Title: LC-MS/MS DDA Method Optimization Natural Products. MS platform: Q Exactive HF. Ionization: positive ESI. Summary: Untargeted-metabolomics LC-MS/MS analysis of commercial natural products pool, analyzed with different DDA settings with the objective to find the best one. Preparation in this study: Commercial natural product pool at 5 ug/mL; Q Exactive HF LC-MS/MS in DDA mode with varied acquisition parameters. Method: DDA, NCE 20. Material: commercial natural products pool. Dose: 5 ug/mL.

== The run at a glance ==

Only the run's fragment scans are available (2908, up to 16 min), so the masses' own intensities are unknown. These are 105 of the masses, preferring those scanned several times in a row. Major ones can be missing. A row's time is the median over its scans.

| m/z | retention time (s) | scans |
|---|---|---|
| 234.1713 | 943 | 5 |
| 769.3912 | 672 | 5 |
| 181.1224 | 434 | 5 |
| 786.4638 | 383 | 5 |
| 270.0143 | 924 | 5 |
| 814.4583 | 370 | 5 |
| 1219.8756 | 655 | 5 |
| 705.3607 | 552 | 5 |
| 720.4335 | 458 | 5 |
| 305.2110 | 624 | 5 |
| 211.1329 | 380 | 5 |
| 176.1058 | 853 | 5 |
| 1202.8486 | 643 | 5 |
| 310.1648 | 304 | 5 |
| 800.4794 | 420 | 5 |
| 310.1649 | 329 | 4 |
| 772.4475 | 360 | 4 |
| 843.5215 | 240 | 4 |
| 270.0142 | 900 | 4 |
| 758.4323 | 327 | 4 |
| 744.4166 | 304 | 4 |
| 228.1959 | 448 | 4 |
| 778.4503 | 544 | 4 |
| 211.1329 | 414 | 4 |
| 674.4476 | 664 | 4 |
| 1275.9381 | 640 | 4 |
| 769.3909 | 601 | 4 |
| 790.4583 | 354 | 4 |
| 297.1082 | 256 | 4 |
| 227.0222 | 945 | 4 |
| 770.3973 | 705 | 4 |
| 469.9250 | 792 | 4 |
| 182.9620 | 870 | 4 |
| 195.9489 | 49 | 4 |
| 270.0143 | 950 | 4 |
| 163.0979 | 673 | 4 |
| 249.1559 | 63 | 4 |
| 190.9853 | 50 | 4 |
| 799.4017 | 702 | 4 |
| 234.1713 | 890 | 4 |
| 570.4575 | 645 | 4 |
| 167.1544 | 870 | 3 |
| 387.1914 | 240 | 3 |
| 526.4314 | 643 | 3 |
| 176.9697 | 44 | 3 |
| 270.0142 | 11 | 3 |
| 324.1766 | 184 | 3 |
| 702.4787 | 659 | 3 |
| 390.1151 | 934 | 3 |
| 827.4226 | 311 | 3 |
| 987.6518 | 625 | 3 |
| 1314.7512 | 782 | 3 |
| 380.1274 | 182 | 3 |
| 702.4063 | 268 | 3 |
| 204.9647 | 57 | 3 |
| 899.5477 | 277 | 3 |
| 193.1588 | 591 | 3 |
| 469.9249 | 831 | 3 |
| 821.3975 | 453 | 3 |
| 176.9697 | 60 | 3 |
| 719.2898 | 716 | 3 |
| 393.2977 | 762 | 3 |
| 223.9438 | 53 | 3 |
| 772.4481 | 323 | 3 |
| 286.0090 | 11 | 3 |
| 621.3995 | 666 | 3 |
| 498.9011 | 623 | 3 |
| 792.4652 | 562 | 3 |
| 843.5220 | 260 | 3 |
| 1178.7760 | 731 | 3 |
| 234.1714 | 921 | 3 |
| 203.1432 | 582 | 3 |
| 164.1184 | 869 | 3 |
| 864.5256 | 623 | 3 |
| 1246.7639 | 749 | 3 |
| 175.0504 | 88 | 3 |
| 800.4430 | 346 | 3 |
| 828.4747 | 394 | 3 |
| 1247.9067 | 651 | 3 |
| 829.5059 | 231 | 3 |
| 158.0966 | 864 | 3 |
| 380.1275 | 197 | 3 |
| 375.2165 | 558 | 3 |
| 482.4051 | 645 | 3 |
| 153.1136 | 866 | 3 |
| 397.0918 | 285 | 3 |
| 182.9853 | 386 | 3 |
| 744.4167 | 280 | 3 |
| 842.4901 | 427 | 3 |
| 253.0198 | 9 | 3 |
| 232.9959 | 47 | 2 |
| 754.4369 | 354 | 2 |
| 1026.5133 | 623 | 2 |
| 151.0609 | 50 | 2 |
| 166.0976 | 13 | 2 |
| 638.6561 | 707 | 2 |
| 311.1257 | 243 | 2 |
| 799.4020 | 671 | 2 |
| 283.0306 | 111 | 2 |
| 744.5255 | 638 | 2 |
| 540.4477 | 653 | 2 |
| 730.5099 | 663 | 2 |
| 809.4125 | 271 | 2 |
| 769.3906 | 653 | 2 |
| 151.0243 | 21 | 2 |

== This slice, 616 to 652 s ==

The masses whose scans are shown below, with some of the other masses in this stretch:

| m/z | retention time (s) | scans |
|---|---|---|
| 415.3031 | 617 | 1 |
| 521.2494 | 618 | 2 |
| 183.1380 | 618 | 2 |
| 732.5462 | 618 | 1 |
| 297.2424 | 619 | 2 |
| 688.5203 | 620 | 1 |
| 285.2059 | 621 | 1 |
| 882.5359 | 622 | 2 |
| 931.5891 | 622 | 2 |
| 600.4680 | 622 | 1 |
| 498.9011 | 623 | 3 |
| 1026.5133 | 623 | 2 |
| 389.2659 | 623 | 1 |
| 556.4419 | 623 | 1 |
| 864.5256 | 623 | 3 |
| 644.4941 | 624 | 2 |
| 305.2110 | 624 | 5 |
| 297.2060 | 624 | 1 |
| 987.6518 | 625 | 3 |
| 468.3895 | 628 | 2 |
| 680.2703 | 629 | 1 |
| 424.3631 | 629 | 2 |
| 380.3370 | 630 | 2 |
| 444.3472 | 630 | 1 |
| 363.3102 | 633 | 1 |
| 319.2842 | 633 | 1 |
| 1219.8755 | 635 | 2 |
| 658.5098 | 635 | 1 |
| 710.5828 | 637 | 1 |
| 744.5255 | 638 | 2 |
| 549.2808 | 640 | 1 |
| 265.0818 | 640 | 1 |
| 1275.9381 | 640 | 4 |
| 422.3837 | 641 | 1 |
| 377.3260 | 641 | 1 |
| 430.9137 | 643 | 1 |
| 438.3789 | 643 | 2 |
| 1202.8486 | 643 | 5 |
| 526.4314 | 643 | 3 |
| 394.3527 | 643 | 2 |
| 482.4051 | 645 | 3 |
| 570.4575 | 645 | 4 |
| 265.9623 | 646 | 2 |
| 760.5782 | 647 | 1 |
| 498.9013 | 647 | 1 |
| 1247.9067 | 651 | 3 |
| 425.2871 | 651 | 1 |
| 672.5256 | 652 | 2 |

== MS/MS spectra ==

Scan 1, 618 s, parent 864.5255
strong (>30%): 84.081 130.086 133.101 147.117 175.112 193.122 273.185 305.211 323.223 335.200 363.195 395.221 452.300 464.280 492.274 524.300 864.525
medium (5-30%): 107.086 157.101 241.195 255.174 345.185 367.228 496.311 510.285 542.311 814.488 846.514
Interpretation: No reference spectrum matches. No formula scored well. By mass alone: 157.101 C12H13+, 147.117 C11H15+, 133.101 C10H13+, 130.086 C6H12NO2+, 107.086 C8H11+, 84.081 C5H10N+. Often a marker: 84.081 (lysine or pipecolate immonium); isomers are possible.

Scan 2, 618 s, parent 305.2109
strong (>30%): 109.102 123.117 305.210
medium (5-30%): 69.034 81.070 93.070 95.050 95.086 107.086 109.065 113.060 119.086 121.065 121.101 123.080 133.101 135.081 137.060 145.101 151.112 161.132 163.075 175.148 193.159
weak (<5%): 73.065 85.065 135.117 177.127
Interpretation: Ion formula C19H29O3+; adduct and structure open. (p = 1.00).
Fragment ions:
- 305.210: C19H29O3+ precursor
- 193.159: C13H21O+
- 177.127: C12H17O+
- 175.148: C13H19+
- 163.075: C10H11O2+
- 161.132: C12H17+
- 151.112: C10H15O+
- 145.101: C11H13+
- 137.060: C8H9O2+
- 135.117: C10H15+
- 135.081: C9H11O+
- 133.101: C10H13+
- 123.117: C9H15+
- 123.080: C8H11O+
- 121.101: C9H13+
- 121.065: C8H9O+
- 119.086: C9H11+
- 113.060: C6H9O2+
- 109.102: C8H13+
- 109.065: C7H9O+
- 107.086: C8H11+
- 95.086: C7H11+
- 95.050: C6H7O+
- 93.070: C7H9+
- 85.065: C5H9O+
- 81.070: C6H9+
- 73.065: C4H9O+
- 69.034: C4H5O+

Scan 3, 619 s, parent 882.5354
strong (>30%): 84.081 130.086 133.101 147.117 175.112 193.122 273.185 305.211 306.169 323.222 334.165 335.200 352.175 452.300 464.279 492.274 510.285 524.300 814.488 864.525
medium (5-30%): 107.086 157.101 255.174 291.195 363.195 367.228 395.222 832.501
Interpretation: Ion formula probably C50H76NO12+. (p = 0.52).
Fragment ions:
- 864.525: C50H74NO11+
- 832.501: C49H70NO10+
- 814.488: C49H68NO9+
- 524.300: C31H42NO6+
- 510.285: C30H40NO6+
- 492.274: C30H38NO5+
- 464.279: C29H38NO4+
- 452.300: C25H42NO6+
- 395.222: C25H31O4+
- 367.228: C24H31O3+
- 363.195: C24H27O3+
- 352.175: C18H26NO6+
- 334.165: C18H24NO5+
- 323.222: C19H31O4+
- 306.169: C17H24NO4+
- 305.211: C19H29O3+
- 291.195: C18H27O3+
- 273.185: C18H25O2+
- 255.174: C18H23O+
- 193.122: C12H17O2+
- 175.112: C12H15O+
- 157.101: C12H13+
- 147.117: C11H15+
- 133.101: C10H13+
- 130.086: C6H12NO2+
- 107.086: C8H11+
- 84.081: C5H10N+

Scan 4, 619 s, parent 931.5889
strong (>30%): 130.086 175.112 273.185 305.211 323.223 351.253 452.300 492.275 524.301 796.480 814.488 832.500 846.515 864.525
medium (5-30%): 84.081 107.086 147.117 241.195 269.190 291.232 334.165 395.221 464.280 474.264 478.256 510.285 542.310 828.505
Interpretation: C51H83N2O13+; most likely C51H79NO13 as [M+NH4]+. No structure assigned. (p = 0.93).
Fragment ions:
- 864.525: C50H74NO11+
- 846.515: C50H72NO10+
- 832.500: C49H70NO10+
- 828.505: C50H70NO9+
- 814.488: C49H68NO9+
- 542.310: C28H46O10+•
- 524.301: C31H42NO6+
- 510.285: C30H40NO6+
- 492.275: C30H38NO5+
- 478.256: C26H38O8+•
- 474.264: C30H36NO4+
- 464.280: C29H38NO4+
- 452.300: C25H42NO6+
- 395.221: C25H31O4+
- 351.253: C21H35O4+
- 334.165: C18H24NO5+
- 323.223: C19H31O4+
- 305.211: C19H29O3+
- 291.232: C19H31O2+
- 273.185: C18H25O2+
- 269.190: C19H25O+
- 241.195: C18H25+
- 175.112: C12H15O+
- 147.117: C11H15+
- 130.086: C6H12NO2+
- 107.086: C8H11+
- 84.081: C5H10N+
Structure candidates for C51H79NO13 [M+NH4]+, most likely first:
- Rapamycin, COC1CC2CCC(C)C(O)(O2)C(=O)C(=O)N2CCCCC2C(=O)OC(C(C)CC2CCC(O)C(OC)C2)CC(=O)C(C)C=C(C)C(O)C(OC)C(=O)C(C)CC(C)C=CC=CC=C1C (14%)
- COCC(=O)C(C)CC(C)C=CC=CC=C(C)C(CC1CCC(C)C(O)(C(=O)C(=O)N2CCCCC2C(=O)OC(CC(=O)C(C)=CC(C)C=O)C(C)CC2CCC(O)C(OC)C2)O1)OC (5%)
- COC(CC1CCC(C)C(O)(C(=O)C(=O)N2CCCCC2C(=O)O)O1)C(C)=CC=CC=CC(C)CC(C)C(=O)C(OC)C(O)C(C)=CC(C)C(=O)C=CC(C)CC1CCC(OC)C(O)C1 (3%)
- COC(CC1CCC(C)C(O)(C2(O)OC(=O)C3CCCCN3C2=O)O1)C(C)=CC=CC=CC(C)CC(C)C(=O)C(OC)C(O)C(C)=CC(C)C(=O)C=CC(C)CC1CCC(O)C(OC)C1 (3%)
- none of these (75%)

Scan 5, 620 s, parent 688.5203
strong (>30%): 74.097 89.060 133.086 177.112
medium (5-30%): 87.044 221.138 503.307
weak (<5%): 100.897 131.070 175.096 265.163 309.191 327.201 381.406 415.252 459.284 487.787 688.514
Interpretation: Ion formula probably C34H74NO12+. (p = 0.89). Class: Organooxygen compounds.
Fragment ions:
- 688.514: C34H74NO12+ precursor
- 503.307: C22H47O12+
- 221.138: C10H21O5+
- 177.112: C8H17O4+
- 133.086: C6H13O3+
- 89.060: C4H9O2+
- 87.044: C4H7O2+

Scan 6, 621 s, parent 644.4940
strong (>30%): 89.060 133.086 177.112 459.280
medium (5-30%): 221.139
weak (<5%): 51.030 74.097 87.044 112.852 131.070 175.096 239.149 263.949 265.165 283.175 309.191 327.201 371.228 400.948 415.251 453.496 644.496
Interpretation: C32H70NO11+; most likely C32H66O11 as [M+NH4]+. No structure assigned. (p = 0.90). Class: Organooxygen compounds.
Fragment ions:
- 644.496: C32H70NO11+ precursor
- 459.280: C20H43O11+
- 265.165: C12H25O6+
- 221.139: C10H21O5+
- 177.112: C8H17O4+
- 133.086: C6H13O3+
- 131.070: C6H11O3+
- 89.060: C4H9O2+
Structure candidates for C32H66O11 [M+NH4]+, most likely first:
- CCCCCCCCCCCCOCCOCCOCCOCCOCCOCCOCCOCCOCCOCCO (37%)
- CC(C)CC(C)CC(CC(C)C)OCCOCCOCCOCCOCCOCCOCCOCCOCCOCCO (6%)
- CCCCCCCCCCC(C)OCCOCCOCCOCCOCCOCCOCCOCCOCCOCCO (in silico) (4%)
- none of these (53%)

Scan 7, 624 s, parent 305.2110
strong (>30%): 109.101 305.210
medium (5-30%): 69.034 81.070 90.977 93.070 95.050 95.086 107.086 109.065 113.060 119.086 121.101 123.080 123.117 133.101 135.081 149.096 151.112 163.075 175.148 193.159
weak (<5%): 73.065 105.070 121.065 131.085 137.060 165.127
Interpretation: Ion formula C19H29O3+; adduct and structure open. (p = 1.00).
Fragment ions:
- 305.210: C19H29O3+ precursor
- 193.159: C13H21O+
- 175.148: C13H19+
- 165.127: C11H17O+
- 163.075: C10H11O2+
- 151.112: C10H15O+
- 149.096: C10H13O+
- 137.060: C8H9O2+
- 135.081: C9H11O+
- 133.101: C10H13+
- 131.085: C10H11+
- 123.117: C9H15+
- 123.080: C8H11O+
- 121.101: C9H13+
- 121.065: C8H9O+
- 119.086: C9H11+
- 113.060: C6H9O2+
- 109.101: C8H13+
- 109.065: C7H9O+
- 107.086: C8H11+
- 105.070: C8H9+
- 95.086: C7H11+
- 95.050: C6H7O+
- 93.070: C7H9+
- 81.070: C6H9+
- 73.065: C4H9O+
- 69.034: C4H5O+

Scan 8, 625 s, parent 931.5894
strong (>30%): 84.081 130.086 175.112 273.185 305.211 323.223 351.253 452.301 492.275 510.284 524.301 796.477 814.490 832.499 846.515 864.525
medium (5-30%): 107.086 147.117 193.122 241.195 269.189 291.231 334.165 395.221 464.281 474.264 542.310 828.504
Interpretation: C51H83N2O13+; most likely C51H79NO13 as [M+NH4]+. No structure assigned. (p = 0.93).
Fragment ions:
- 864.525: C50H74NO11+
- 846.515: C50H72NO10+
- 832.499: C49H70NO10+
- 828.504: C50H70NO9+
- 814.490: C49H68NO9+
- 796.477: C46H68O11+•
- 542.310: C28H46O10+•
- 524.301: C31H42NO6+
- 510.284: C27H42O9+•
- 492.275: C30H38NO5+
- 474.264: C30H36NO4+
- 464.281: C29H38NO4+
- 452.301: C25H42NO6+
- 395.221: C25H31O4+
- 351.253: C21H35O4+
- 334.165: C18H24NO5+
- 323.223: C19H31O4+
- 305.211: C19H29O3+
- 291.231: C19H31O2+
- 273.185: C18H25O2+
- 269.189: C19H25O+
- 241.195: C18H25+
- 193.122: C12H17O2+
- 175.112: C12H15O+
- 147.117: C11H15+
- 130.086: C6H12NO2+
- 107.086: C8H11+
- 84.081: C5H10N+
Structure candidates for C51H79NO13 [M+NH4]+, most likely first:
- Rapamycin, COC1CC2CCC(C)C(O)(O2)C(=O)C(=O)N2CCCCC2C(=O)OC(C(C)CC2CCC(O)C(OC)C2)CC(=O)C(C)C=C(C)C(O)C(OC)C(=O)C(C)CC(C)C=CC=CC=C1C (14%)
- COCC(=O)C(C)CC(C)C=CC=CC=C(C)C(CC1CCC(C)C(O)(C(=O)C(=O)N2CCCCC2C(=O)OC(CC(=O)C(C)=CC(C)C=O)C(C)CC2CCC(O)C(OC)C2)O1)OC (5%)
- COC(CC1CCC(C)C(O)(C(=O)C(=O)N2CCCCC2C(=O)O)O1)C(C)=CC=CC=CC(C)CC(C)C(=O)C(OC)C(O)C(C)=CC(C)C(=O)C=CC(C)CC1CCC(OC)C(O)C1 (3%)
- COC(CC1CCC(C)C(O)(C2(O)OC(=O)C3CCCCN3C2=O)O1)C(C)=CC=CC=CC(C)CC(C)C(=O)C(OC)C(O)C(C)=CC(C)C(=O)C=CC(C)CC1CCC(O)C(OC)C1 (3%)
- none of these (75%)

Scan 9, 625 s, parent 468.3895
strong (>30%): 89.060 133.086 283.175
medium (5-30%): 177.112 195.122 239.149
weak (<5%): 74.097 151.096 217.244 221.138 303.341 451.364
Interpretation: C24H54NO7+; most likely C24H50O7 as [M+NH4]+. No structure assigned. (p = 0.93). Class: Organooxygen compounds.
Fragment ions:
- 283.175: C12H27O7+
- 239.149: C10H23O6+
- 195.122: C8H19O5+

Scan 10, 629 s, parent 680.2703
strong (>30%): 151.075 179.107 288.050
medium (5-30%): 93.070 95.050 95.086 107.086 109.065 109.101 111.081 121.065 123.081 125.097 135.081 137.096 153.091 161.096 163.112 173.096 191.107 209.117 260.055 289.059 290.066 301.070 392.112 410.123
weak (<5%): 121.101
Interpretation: Ion formula C36H42NO12+; adduct and structure open. (p = 0.92).
Fragment ions:
- 410.123: C22H20NO7+
- 392.112: C22H18NO6+
- 290.066: C14H12NO6+
- 288.050: C14H10NO6+
- 260.055: C13H10NO5+
- 209.117: C12H17O3+
- 191.107: C12H15O2+
- 179.107: C11H15O2+
- 173.096: C12H13O+
- 163.112: C11H15O+
- 161.096: C11H13O+
- 153.091: C9H13O2+
- 151.075: C9H11O2+
- 137.096: C9H13O+
- 135.081: C9H11O+
- 125.097: C8H13O+
- 123.081: C8H11O+
- 121.101: C9H13+
- 121.065: C8H9O+
- 111.081: C7H11O+
- 109.101: C8H13+
- 109.065: C7H9O+
- 107.086: C8H11+
- 95.086: C7H11+
- 95.050: C6H7O+
- 93.070: C7H9+

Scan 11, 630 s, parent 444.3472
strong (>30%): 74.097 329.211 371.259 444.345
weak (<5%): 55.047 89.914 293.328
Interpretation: Ion formula C28H46NO3+; adduct and structure open. (p = 0.92).
Fragment ions:
- 444.345: C28H46NO3+ precursor
- 371.259: C24H35O3+
- 329.211: C21H29O3+
- 74.097: C4H12N+

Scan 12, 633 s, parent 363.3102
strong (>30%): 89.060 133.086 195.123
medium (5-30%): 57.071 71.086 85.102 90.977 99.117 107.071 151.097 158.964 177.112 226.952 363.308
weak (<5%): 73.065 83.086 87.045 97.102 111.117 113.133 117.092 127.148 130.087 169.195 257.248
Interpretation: Ion formula C20H43O5+; adduct and structure open. (p = 1.00).
Fragment ions:
- 363.308: C20H43O5+ precursor
- 195.123: C8H19O5+
- 151.097: C6H15O4+
- 107.071: C4H11O3+
- 99.117: C7H15+
- 85.102: C6H13+
- 71.086: C5H11+
- 57.071: C4H9+

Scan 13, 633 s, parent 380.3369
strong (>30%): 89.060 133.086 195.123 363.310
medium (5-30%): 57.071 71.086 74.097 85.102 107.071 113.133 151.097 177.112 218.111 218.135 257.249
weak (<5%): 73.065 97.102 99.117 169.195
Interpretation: Likely 3,6,9,12-Tetraoxatetracosan-1-ol, CCCCCCCCCCCCOCCOCCOCCOCCO or a close isomer (C20H42O5, [M+NH4]+). (p = 0.82).
Fragment ions:
- 363.310: C20H43O5+
- 195.123: C8H19O5+
- 169.195: C12H25+
- 151.097: C6H15O4+
- 113.133: C8H17+
- 107.071: C4H11O3+
- 99.117: C7H15+
- 97.102: C7H13+
- 85.102: C6H13+
- 71.086: C5H11+
- 57.071: C4H9+

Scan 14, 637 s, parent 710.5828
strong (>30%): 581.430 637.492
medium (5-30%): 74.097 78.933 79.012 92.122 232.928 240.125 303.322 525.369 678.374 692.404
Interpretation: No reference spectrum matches. Ranked ion formulas (unconfirmed): C40H82NNaO5P+, score 0.10. By mass alone: 74.097 C4H12N+.

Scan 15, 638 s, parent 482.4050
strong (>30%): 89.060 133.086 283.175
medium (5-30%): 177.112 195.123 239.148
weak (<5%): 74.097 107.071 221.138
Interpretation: C25H56NO7+; most likely C25H52O7 as [M+NH4]+. No structure assigned. (p = 0.87). Class: Organooxygen compounds.
Fragment ions:
- 283.175: C12H27O7+
- 239.148: C10H23O6+
- 195.123: C8H19O5+
Structure candidates for C25H52O7 [M+NH4]+, most likely first:
- CCCCCCCCCCCCCOCCOCCOCCOCCOCCOCCO (24%)
- CCCCCCCCCCCC(C)OCCOCCOCCOCCOCCOCCO (in silico) (8%)
- none of these (68%)

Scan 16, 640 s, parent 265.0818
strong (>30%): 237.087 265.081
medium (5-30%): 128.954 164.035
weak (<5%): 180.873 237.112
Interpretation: C12H13N2O5+; most likely C12H12N2O5 as [M+H]+. No structure assigned. (p = 0.71).
Fragment ions:
- 265.081: C12H13N2O5+ precursor
- 237.087: C11H13N2O4+
- 164.035: C8H6NO3+

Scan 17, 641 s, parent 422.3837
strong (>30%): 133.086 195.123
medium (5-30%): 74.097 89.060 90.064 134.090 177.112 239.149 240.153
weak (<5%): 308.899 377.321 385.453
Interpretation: Ion formula C23H52NO5+; adduct and structure open. (p = 0.95).
Fragment ions:
- 195.123: C8H19O5+

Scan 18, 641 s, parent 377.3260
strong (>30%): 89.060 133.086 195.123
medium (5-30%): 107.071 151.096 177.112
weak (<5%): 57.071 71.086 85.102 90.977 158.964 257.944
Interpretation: C21H45O5+; most likely C21H44O5 as [M+H]+. No structure assigned. (p = 0.98).
Fragment ions:
- 195.123: C8H19O5+
- 151.096: C6H15O4+
- 107.071: C4H11O3+
Structure candidates for C21H44O5 [M+H]+, most likely first:
- 2-[2-[2-(2-tridecoxyethoxy)ethoxy]ethoxy]ethanol, CCCCCCCCCCCCCOCCOCCOCCOCCO (46%)
- 2-[2-[2-[2-(11-methyldodecoxy)ethoxy]ethoxy]ethoxy]ethanol, CC(C)CCCCCCCCCCOCCOCCOCCOCCO (3%)
- none of these (51%)

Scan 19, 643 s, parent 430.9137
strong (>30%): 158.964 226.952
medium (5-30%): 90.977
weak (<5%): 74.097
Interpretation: Reads as salt cluster ion. (p = 0.80)

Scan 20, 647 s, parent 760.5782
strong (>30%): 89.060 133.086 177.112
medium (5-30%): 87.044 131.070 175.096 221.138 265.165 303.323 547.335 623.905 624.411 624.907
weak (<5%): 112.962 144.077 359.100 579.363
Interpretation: C38H82NO13+; most likely C38H78O13 as [M+NH4]+. No structure assigned. (p = 0.79).
Fragment ions:
- 265.165: C12H25O6+
- 221.138: C10H21O5+
- 177.112: C8H17O4+
- 175.096: C8H15O4+
- 133.086: C6H13O3+
- 131.070: C6H11O3+
- 89.060: C4H9O2+
- 87.044: C4H7O2+
Structure candidates for C38H78O13 [M+NH4]+, most likely first:
- CCCCCCCCCCCCCCOCCOCCOCCOCCOCCOCCOCCOCCOCCOCCOCCOCCO (36%)
- CCCCCCCCCCCCC(C)OCCOCCOCCOCCOCCOCCOCCOCCOCCOCCOCCOCCO (in silico) (3%)
- none of these (61%)

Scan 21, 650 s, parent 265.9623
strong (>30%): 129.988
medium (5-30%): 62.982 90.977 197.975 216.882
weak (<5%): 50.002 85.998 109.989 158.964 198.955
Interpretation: Reads as inorganic or metal-containing ion. (p = 0.80)

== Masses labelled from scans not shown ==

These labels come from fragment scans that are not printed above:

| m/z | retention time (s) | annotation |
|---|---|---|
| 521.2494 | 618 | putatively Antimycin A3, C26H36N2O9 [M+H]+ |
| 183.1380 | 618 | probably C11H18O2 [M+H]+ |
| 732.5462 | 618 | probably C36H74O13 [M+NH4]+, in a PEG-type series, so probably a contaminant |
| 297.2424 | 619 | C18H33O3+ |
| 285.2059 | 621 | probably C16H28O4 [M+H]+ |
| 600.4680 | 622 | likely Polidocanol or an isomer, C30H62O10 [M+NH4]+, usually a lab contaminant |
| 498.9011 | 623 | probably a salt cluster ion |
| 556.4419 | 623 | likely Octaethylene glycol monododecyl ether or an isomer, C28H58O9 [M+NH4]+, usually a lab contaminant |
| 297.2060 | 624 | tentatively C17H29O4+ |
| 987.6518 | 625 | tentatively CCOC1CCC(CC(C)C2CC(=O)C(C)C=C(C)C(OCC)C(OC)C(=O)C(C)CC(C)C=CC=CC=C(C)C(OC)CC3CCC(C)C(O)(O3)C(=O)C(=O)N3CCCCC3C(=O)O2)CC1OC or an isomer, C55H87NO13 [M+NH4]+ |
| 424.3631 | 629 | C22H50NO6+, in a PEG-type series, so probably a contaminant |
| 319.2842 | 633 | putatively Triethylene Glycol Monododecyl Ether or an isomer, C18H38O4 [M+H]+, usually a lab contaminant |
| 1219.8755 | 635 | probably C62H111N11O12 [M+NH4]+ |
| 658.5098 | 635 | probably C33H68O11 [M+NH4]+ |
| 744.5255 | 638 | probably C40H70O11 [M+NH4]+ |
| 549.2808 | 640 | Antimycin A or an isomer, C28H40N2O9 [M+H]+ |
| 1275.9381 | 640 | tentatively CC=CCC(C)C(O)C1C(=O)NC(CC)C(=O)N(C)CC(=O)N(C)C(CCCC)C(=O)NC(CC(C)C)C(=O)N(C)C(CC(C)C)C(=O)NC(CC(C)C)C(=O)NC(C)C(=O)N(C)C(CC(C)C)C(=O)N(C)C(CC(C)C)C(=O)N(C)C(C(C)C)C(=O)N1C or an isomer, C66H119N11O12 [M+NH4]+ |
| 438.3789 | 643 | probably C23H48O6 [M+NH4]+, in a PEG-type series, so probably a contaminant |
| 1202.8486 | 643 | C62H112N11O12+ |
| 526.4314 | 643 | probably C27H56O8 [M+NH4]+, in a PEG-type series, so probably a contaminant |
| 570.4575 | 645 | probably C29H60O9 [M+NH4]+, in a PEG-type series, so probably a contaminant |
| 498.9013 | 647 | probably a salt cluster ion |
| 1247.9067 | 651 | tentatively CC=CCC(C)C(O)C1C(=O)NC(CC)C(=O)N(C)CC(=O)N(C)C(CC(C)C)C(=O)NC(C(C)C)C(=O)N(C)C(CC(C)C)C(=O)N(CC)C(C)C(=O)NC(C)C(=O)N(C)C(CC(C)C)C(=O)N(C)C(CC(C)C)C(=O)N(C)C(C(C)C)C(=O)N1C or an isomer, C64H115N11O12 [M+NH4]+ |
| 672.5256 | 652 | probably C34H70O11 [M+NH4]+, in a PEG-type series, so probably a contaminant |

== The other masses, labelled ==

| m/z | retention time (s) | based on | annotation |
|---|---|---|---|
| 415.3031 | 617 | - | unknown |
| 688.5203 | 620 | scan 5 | tentatively C34H74NO12+, in a PEG-type series, so probably a contaminant |
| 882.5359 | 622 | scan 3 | tentatively C50H76NO12+ |
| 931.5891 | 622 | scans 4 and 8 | probably C51H79NO13 [M+NH4]+ |
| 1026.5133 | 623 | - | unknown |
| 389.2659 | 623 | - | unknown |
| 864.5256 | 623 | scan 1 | unknown |
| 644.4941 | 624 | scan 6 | probably C32H66O11 [M+NH4]+, in a PEG-type series, so probably a contaminant |
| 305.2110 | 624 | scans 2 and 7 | C19H29O3+ |
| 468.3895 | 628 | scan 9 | probably C24H50O7 [M+NH4]+, in a PEG-type series, so probably a contaminant |
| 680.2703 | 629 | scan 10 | C36H42NO12+ |
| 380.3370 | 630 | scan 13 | likely 3,6,9,12-Tetraoxatetracosan-1-ol or an isomer, C20H42O5 [M+NH4]+, usually a lab contaminant |
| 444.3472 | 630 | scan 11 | C28H46NO3+ |
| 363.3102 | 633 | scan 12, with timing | probably [M+H]+ of the molecule that gives 380.3370 (likely 3,6,9,12-Tetraoxatetracosan-1-ol or an isomer), usually a lab contaminant |
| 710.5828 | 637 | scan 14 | unknown |
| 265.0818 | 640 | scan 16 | probably C12H12N2O5 [M+H]+ |
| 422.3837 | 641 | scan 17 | C23H52NO5+ |
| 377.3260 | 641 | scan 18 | probably C21H44O5 [M+H]+ |
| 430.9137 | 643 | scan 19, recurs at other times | probably a salt cluster ion (perhaps background, or a peak's tail) |
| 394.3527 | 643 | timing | probably [M+NH4]+ of the molecule that gives 377.3260 (C21H44O5) |
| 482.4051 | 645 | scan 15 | probably C25H52O7 [M+NH4]+, in a PEG-type series, so probably a contaminant |
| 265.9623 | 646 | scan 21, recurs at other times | probably an inorganic or metal-containing ion (perhaps background, or a peak's tail) |
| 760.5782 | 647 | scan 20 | probably C38H78O13 [M+NH4]+ |
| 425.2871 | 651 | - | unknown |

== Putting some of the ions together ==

- At 630 s, 2 masses probably come from one molecule, likely 3,6,9,12-Tetraoxatetracosan-1-ol or an isomer (C20H42O5), usually a lab contaminant: 380.3370 [M+NH4]+ and 363.3102 [M+H]+.
- At 641 s, 2 masses probably come from one molecule, C21H44O5: 377.3260 [M+H]+ and 394.3527 [M+NH4]+.